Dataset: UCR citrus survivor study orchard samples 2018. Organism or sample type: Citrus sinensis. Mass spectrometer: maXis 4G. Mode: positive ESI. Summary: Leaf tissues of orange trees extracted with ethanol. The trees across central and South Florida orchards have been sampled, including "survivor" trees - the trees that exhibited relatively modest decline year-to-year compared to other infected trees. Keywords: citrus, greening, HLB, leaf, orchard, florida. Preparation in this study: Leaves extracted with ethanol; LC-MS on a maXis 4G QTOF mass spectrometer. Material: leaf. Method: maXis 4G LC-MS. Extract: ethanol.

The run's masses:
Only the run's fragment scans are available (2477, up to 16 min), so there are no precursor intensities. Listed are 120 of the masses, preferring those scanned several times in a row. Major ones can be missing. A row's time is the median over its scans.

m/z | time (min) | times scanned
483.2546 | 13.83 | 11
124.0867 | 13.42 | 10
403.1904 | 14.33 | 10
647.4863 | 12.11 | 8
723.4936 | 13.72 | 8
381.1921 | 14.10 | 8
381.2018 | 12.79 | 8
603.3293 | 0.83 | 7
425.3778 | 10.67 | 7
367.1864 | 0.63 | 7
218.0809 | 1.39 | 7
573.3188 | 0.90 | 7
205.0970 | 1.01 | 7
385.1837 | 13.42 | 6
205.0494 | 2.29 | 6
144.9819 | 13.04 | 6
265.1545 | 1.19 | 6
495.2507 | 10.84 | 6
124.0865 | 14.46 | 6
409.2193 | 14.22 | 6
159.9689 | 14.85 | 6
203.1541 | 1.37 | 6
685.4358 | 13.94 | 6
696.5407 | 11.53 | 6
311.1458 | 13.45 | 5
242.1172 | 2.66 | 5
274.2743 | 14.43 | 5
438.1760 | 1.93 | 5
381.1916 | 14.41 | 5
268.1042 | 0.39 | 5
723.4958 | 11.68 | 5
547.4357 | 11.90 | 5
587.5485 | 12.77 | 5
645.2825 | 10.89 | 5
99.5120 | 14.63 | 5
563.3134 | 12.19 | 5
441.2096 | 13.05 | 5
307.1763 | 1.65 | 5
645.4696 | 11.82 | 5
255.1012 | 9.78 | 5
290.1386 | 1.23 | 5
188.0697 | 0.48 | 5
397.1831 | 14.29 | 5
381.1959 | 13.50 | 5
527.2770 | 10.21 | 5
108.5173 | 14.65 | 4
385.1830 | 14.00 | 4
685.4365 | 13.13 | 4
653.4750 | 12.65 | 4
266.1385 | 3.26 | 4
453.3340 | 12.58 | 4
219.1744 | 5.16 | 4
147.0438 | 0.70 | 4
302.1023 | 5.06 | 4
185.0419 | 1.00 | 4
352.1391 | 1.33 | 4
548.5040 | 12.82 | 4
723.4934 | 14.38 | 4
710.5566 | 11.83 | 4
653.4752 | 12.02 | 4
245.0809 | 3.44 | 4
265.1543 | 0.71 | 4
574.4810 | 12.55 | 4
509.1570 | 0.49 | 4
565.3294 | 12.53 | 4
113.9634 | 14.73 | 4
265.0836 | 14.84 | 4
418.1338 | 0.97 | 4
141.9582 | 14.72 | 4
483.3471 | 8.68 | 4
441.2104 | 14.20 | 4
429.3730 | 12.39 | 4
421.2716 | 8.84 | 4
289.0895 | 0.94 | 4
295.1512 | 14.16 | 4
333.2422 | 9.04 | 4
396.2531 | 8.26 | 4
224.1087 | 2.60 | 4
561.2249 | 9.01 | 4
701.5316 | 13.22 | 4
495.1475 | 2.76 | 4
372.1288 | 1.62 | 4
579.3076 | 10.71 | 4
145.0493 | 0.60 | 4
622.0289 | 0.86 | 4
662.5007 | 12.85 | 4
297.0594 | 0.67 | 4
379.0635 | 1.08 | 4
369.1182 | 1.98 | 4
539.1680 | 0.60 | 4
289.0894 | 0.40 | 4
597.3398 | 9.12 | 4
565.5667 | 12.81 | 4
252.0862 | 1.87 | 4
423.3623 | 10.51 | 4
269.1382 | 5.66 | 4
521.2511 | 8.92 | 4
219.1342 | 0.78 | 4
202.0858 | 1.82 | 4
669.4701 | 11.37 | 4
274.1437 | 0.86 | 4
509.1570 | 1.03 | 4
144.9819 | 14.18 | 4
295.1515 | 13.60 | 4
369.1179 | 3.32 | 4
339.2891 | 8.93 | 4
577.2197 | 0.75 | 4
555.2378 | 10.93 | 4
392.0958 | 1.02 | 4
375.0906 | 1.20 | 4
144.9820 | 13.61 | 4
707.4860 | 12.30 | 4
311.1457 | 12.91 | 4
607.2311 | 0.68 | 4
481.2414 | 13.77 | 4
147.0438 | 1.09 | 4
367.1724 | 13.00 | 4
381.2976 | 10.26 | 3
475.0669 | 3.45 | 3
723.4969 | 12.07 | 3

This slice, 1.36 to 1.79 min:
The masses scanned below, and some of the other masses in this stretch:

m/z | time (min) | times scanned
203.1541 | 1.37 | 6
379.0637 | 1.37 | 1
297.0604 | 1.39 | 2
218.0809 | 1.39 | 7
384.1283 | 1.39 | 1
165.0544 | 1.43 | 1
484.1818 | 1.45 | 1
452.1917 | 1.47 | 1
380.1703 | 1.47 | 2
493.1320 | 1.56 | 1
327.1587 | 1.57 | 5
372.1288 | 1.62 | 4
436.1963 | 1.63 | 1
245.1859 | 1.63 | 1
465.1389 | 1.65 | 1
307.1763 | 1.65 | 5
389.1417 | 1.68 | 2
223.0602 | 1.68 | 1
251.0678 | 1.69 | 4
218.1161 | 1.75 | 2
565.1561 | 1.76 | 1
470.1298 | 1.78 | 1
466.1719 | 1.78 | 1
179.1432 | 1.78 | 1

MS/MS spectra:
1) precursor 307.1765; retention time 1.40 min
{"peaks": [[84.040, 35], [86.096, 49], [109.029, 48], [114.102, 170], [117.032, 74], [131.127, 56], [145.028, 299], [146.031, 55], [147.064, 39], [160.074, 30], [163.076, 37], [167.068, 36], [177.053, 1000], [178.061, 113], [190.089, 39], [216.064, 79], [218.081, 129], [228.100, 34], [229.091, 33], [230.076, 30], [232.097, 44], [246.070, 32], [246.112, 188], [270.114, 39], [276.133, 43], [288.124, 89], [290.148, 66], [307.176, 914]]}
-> [M+H]+ of C15H22N4O3; probably Feruloyl agmatine, COc1cc(C=CC(=O)NCCCCNC(=N)N)ccc1O or a near isomer. Confidence 0.80. Likely class: Cinnamic acids and derivatives.
Structure candidates for C15H22N4O3 [M+H]+, most likely first: Feruloyl agmatine, COc1cc(C=CC(=O)NCCCCNC(=N)N)ccc1O, p=0.13 | not listed, p=0.87
Assigned peaks: 86.096 C5H12N+ | 109.029 C6H5O2+ | 114.102 C5H12N3+ | 145.028 C9H5O2+ | 177.053 C8H7N3O2+• | 178.061 C8H8N3O2+ | 218.081 C12H12NO3+ (C3H11N3 lost) | 232.097 C13H14NO3+ (C2H9N3 lost) | 246.112 C14H16NO3+ (CH7N3 lost) | 276.133 C14H18N3O3+ (CH5N lost) | 290.148 C15H20N3O3+ (NH3 lost) | 307.176 C15H23N4O3+ precursor

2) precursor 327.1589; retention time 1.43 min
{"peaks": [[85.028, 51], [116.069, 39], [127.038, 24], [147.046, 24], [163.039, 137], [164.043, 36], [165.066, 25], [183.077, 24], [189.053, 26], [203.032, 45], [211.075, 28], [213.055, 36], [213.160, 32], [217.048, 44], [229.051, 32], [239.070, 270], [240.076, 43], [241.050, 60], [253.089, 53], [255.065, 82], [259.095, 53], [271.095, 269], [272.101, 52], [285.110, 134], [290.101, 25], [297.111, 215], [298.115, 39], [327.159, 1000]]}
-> Ion C20H23O4+, likely [M+H]+ of C20H22O4; structure open. Confidence 0.97.
Structure candidates for C20H22O4 [M+H]+, most likely first: C=CC(C)(C)c1c(OC)c2c(c3ccc(=O)oc13)OC(C)(C)C=C2, p=0.10 | Dentatin, C=CC(C)(C)c1c2c(c(OC)c3ccc(=O)oc13)C=CC(C)(C)O2, p=0.08 | not listed, p=0.82
Assigned peaks: 85.028 C4H5O2+ | 127.038 C6H7O3+ | 163.039 C9H7O3+ | 189.053 C11H9O3+ | 211.075 C14H11O2+ | 239.070 C15H11O3+ (C5H12O lost) | 241.050 C14H9O4+ (C6H14 lost) | 255.065 C15H11O4+ (C5H12 lost) | 259.095 C15H15O4+ (C5H8 lost) | 271.095 C16H15O4+ (C4H8 lost) | 297.111 C18H17O4+ (C2H6 lost) | 327.159 C20H23O4+ precursor

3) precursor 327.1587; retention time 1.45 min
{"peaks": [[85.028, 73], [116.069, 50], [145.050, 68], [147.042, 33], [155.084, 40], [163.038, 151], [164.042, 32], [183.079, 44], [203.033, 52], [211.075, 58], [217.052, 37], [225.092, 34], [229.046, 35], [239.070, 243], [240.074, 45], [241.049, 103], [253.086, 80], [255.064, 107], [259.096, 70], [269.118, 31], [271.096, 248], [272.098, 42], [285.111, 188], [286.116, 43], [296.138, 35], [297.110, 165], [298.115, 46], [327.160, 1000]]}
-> Ion C20H23O4+, likely [M+H]+ of C20H22O4; structure open. Confidence 0.96.
Structure candidates for C20H22O4 [M+H]+, most likely first: Dentatin, C=CC(C)(C)c1c2c(c(OC)c3ccc(=O)oc13)C=CC(C)(C)O2, p=0.29 | C=CC(C)(C)c1c(OC)c2c(c3ccc(=O)oc13)OC(C)(C)C=C2, p=0.17 | not listed, p=0.54
Assigned peaks: 85.028 C4H5O2+ | 145.050 C6H9O4+ | 163.038 C9H7O3+ | 203.033 C11H7O4+ | 211.075 C14H11O2+ | 239.070 C15H11O3+ (C5H12O lost) | 241.049 C14H9O4+ (C6H14 lost) | 253.086 C16H13O3+ (C4H10O lost) | 255.064 C15H11O4+ (C5H12 lost) | 259.096 C15H15O4+ (C5H8 lost) | 269.118 C17H17O3+ (C3H6O lost) | 271.096 C16H15O4+ (C4H8 lost) | 285.111 C17H17O4+ (C3H6 lost) | 297.110 C18H17O4+ (C2H6 lost) | 327.160 C20H23O4+ precursor

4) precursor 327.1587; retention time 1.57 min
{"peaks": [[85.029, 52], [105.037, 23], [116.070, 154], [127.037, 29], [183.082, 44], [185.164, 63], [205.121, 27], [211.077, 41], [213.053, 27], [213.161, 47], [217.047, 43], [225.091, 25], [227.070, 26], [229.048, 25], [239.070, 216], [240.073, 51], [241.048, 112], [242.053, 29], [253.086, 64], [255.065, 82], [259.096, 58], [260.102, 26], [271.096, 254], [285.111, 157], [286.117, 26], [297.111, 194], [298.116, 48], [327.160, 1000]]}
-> Ion C20H23O4+, likely [M+H]+ of C20H22O4; structure open. Confidence 0.96.
Structure candidates for C20H22O4 [M+H]+, most likely first: Dentatin, C=CC(C)(C)c1c2c(c(OC)c3ccc(=O)oc13)C=CC(C)(C)O2, p=0.29 | C=CC(C)(C)c1c(OC)c2c(c3ccc(=O)oc13)OC(C)(C)C=C2, p=0.17 | not listed, p=0.54
Assigned peaks: 85.029 C4H5O2+ | 205.121 C13H17O2+ | 213.053 C13H9O3+ | 225.091 C15H13O2+ | 227.070 C14H11O3+ | 229.048 C13H9O4+ (C7H14 lost) | 239.070 C15H11O3+ (C5H12O lost) | 253.086 C16H13O3+ (C4H10O lost) | 255.065 C15H11O4+ (C5H12 lost) | 259.096 C15H15O4+ (C5H8 lost) | 271.096 C16H15O4+ (C4H8 lost) | 285.111 C17H17O4+ (C3H6 lost) | 297.111 C18H17O4+ (C2H6 lost) | 327.160 C20H23O4+ precursor

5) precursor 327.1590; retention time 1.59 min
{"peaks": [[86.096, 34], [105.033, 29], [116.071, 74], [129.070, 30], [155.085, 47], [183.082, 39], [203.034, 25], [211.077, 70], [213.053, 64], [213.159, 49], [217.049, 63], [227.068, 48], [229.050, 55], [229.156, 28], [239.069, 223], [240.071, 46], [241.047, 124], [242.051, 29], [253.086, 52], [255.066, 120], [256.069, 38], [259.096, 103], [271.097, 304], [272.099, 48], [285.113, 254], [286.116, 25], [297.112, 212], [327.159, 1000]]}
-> Precursor loses C4H8 to 271.097, C5H8 to 259.096. Small ions: 155.085 C12H11+, 129.070 C10H9+, 86.096 C5H12N+.

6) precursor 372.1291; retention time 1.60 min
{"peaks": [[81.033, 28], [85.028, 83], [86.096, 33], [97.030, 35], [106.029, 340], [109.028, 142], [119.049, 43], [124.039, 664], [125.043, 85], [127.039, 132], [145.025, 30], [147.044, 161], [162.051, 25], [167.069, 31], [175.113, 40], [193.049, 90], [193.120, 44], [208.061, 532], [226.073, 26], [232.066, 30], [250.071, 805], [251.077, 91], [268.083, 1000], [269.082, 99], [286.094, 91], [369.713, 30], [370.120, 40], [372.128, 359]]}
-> Ion C16H22NO9+, likely [M+H]+ of C16H21NO9; structure open. Confidence 0.97.
Structure candidates for C16H21NO9 [M+H]+, most likely first: CC(C)(OC1OC(COC(=O)c2cccnc2)C(O)C(O)C1O)C(=O)O (in silico), p=0.13 | not listed, p=0.87
Assigned peaks: 85.028 C4H5O2+ | 106.029 C6H4NO+ | 109.028 C6H5O2+ | 119.049 C8H7O+ | 124.039 C6H6NO2+ | 127.039 C6H7O3+ | 147.044 C9H7O2+ | 193.049 C10H9O4+ | 208.061 C10H10NO4+ | 250.071 C12H12NO5+ | 372.128 C16H22NO9+ precursor

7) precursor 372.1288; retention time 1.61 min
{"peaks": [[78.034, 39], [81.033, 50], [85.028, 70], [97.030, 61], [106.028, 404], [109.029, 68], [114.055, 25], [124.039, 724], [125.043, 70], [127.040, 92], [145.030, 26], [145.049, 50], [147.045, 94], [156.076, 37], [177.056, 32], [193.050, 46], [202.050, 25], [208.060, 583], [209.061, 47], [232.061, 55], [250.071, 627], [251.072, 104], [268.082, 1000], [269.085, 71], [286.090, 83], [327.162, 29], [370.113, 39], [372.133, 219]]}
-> Ion C16H22NO9+, likely [M+H]+ of C16H21NO9; structure open. Confidence 0.97.
Structure candidates for C16H21NO9 [M+H]+, most likely first: CC(C)(OC1OC(COC(=O)c2cccnc2)C(O)C(O)C1O)C(=O)O (in silico), p=0.13 | not listed, p=0.87
Assigned peaks: 81.033 C5H5O+ | 85.028 C4H5O2+ | 106.028 C6H4NO+ | 124.039 C6H6NO2+ | 127.040 C6H7O3+ | 145.049 C6H9O4+ | 193.050 C10H9O4+ | 208.060 C10H10NO4+ | 250.071 C12H12NO5+ | 268.082 C12H14NO6+ | 286.090 C12H16NO7+ (C4H6O2 lost)

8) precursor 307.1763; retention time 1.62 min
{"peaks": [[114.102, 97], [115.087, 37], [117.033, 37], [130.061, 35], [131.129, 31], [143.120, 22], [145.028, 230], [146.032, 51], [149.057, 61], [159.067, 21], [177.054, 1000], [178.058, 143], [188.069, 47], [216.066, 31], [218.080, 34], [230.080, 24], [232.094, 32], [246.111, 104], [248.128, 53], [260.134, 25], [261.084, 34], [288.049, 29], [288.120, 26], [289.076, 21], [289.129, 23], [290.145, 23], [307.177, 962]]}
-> Formula C15H22N4O3, ion [M+H]+. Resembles Feruloyl agmatine (COc1cc(C=CC(=O)NCCCCN=C(N)N)ccc1O) but not peak for peak; possibly an isomer. Class: Phenylpropanoids and polyketides / Cinnamic acids and derivatives.
Assigned peaks: 114.102 C5H12N3+ | 117.033 C8H5O+ | 131.129 C5H15N4+ | 145.028 C9H5O2+ | 177.054 C10H9O3+ | 248.128 C14H18NO3+ (CH5N3 lost) | 307.177 C15H23N4O3+ precursor

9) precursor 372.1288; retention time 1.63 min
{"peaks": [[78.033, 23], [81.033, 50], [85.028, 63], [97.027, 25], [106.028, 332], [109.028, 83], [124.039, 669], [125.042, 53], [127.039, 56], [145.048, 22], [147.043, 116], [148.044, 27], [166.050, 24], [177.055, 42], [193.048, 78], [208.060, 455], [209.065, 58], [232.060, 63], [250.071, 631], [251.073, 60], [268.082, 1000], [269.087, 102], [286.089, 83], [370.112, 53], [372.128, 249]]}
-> Ion C16H22NO9+, likely [M+H]+ of C16H21NO9; structure open. Confidence 0.98.
Structure candidates for C16H21NO9 [M+H]+, most likely first: CC(C)(OC1OC(COC(=O)c2cccnc2)C(O)C(O)C1O)C(=O)O (in silico), p=0.13 | not listed, p=0.87
Assigned peaks: 81.033 C5H5O+ | 85.028 C4H5O2+ | 106.028 C6H4NO+ | 109.028 C6H5O2+ | 124.039 C6H6NO2+ | 127.039 C6H7O3+ | 147.043 C9H7O2+ | 177.055 C10H9O3+ | 208.060 C10H10NO4+ | 250.071 C12H12NO5+ | 372.128 C16H22NO9+ precursor

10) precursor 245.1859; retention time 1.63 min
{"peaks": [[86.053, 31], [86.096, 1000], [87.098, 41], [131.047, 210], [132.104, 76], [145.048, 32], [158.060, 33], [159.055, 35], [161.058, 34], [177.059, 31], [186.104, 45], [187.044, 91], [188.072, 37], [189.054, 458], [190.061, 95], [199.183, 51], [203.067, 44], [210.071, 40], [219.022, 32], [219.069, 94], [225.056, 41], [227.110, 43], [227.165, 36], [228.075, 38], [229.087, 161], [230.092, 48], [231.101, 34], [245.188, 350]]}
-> Ion C12H25N2O3+, likely [M+H]+ of C12H24N2O3; structure open. Confidence 0.82. Likely class: Carboxylic acids and derivatives.
Structure candidates for C12H24N2O3 [M+H]+, most likely first: H-Leu-Ile-OH, CCC(C)C(NC(=O)C(N)CC(C)C)C(=O)O, p=0.06 | Leucylleucine, CC(C)CC(N)C(=O)NC(CC(C)C)C(=O)O, p=0.06 | not listed, p=0.88
Assigned peaks: 86.096 C5H12N+ | 245.188 C12H25N2O3+ precursor

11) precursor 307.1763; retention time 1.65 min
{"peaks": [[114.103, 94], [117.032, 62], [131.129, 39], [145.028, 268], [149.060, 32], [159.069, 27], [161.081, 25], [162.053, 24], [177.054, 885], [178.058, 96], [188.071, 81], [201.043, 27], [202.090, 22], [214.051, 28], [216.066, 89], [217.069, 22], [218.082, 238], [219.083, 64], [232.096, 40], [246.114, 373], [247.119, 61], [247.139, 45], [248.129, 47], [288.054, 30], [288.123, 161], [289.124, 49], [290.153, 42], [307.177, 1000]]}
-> [M+H]+ of C15H22N4O3; probably Feruloyl agmatine, COc1cc(C=CC(=O)NCCCCNC(=N)N)ccc1O or a near isomer. Confidence 0.81. Likely class: Cinnamic acids and derivatives.
Structure candidates for C15H22N4O3 [M+H]+, most likely first: Feruloyl agmatine, COc1cc(C=CC(=O)NCCCCNC(=N)N)ccc1O, p=0.13 | not listed, p=0.87
Assigned peaks: 114.103 C5H12N3+ | 131.129 C5H15N4+ | 145.028 C9H5O2+ | 177.054 C10H9O3+ | 188.071 C11H10NO2+ | 218.082 C12H12NO3+ (C3H11N3 lost) | 232.096 C13H14NO3+ (C2H9N3 lost) | 248.129 C14H18NO3+ (CH5N3 lost) | 307.177 C15H23N4O3+ precursor

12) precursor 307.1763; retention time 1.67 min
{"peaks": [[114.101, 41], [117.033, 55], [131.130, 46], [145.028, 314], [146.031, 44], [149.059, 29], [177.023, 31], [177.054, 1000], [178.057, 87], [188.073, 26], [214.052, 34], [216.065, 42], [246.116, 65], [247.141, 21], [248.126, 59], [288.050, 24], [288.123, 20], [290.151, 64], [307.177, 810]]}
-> Level 3: C15H22N4O3 | [M+H]+ | Feruloyl agmatine or isomer | COc1cc(C=CC(=O)NCCCCN=C(N)N)ccc1O. (Cinnamic acids and derivatives).
Assigned peaks: 117.033 C8H5O+ | 145.028 C9H5O2+ | 149.059 C9H9O2+ | 177.054 C10H9O3+ | 290.151 C15H20N3O3+ (NH3 lost) | 307.177 C15H23N4O3+ precursor

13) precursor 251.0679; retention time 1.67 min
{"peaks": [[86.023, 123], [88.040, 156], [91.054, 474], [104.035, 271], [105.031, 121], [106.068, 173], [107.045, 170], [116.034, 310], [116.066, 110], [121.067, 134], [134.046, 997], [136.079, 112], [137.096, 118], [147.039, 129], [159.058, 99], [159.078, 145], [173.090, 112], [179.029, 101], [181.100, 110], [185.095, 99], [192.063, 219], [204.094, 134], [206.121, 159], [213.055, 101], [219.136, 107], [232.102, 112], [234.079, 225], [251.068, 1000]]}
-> Ion formula probably C14H12NaO3+. A better scan would help confirm this. Some main peaks are unassigned, so the spectrum may be mixed.

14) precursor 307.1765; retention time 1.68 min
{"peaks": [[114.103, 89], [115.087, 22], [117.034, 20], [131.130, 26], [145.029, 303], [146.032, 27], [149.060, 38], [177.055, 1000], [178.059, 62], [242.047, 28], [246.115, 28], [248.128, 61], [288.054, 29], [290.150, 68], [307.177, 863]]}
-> Composition C15H23N4O3+; not identified further. A better scan would help confirm this.

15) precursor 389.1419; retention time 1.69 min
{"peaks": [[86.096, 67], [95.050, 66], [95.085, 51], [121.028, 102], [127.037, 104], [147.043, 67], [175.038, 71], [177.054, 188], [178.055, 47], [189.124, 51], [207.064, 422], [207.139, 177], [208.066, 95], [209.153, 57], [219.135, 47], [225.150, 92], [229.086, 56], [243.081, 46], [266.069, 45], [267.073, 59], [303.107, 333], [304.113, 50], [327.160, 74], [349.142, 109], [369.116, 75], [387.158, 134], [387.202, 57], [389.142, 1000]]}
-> Small ions: 95.085 C7H11+, 95.050 C6H7O+, 86.096 C5H12N+.

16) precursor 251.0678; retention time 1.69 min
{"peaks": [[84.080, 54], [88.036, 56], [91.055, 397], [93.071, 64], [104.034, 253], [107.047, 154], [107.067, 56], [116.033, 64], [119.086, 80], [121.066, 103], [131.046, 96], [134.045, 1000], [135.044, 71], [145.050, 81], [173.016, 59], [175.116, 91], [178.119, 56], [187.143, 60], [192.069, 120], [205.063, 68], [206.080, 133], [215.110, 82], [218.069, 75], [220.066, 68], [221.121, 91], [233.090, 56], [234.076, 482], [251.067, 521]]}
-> Ion formula probably C14H12NaO3+. A better scan would help confirm this. Some main peaks are unassigned, so the spectrum may be mixed.

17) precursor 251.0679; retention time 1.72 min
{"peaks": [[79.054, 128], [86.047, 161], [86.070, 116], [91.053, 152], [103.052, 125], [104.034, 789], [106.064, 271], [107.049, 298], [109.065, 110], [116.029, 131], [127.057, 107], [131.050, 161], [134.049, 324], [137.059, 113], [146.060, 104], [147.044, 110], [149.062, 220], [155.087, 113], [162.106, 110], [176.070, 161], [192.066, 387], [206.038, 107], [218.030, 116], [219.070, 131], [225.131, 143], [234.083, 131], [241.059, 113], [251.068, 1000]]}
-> Ion formula probably C14H12NaO3+. A better scan would help confirm this.

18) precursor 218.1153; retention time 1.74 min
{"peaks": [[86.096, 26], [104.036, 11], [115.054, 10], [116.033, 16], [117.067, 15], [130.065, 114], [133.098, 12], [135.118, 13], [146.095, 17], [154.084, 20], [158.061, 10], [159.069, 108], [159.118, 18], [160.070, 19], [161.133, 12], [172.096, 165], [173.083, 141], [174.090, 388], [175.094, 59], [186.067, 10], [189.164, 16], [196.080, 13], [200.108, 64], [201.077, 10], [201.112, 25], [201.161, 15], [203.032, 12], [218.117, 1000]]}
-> Small ions: 86.096 C5H12N+.

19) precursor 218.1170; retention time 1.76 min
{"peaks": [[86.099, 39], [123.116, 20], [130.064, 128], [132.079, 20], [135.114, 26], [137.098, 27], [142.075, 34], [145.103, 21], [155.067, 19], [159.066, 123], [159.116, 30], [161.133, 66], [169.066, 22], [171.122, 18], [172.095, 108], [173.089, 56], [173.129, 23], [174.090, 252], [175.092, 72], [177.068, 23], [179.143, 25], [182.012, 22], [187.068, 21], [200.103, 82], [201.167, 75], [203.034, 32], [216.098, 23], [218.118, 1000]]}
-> Ion formula probably C13H16NO2+.

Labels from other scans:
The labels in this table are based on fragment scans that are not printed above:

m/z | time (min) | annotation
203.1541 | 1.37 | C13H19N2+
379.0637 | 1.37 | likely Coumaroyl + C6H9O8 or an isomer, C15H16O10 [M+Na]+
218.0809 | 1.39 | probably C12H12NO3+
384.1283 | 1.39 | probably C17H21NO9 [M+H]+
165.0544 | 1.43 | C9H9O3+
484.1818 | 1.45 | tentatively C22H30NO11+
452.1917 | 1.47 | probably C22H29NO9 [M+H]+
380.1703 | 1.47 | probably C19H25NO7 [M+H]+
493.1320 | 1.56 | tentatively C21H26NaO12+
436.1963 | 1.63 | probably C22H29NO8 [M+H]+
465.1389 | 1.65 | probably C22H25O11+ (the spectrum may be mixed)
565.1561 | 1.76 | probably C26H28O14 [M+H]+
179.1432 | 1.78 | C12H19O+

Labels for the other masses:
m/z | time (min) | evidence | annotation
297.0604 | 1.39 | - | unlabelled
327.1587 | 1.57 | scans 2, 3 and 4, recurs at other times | probably C20H22O4 [M+H]+ (perhaps background, or a peak's tail)
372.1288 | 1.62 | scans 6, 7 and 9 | probably C16H21NO9 [M+H]+
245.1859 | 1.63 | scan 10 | probably C12H24N2O3 [M+H]+
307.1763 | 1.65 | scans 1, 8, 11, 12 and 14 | likely Feruloyl agmatine or an isomer, C15H22N4O3 [M+H]+
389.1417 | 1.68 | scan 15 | unlabelled
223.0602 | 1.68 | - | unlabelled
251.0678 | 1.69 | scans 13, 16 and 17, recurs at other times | tentatively C14H12NaO3+ (the spectrum may be mixed) (perhaps background, or a peak's tail)
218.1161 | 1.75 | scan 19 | tentatively C13H16NO2+
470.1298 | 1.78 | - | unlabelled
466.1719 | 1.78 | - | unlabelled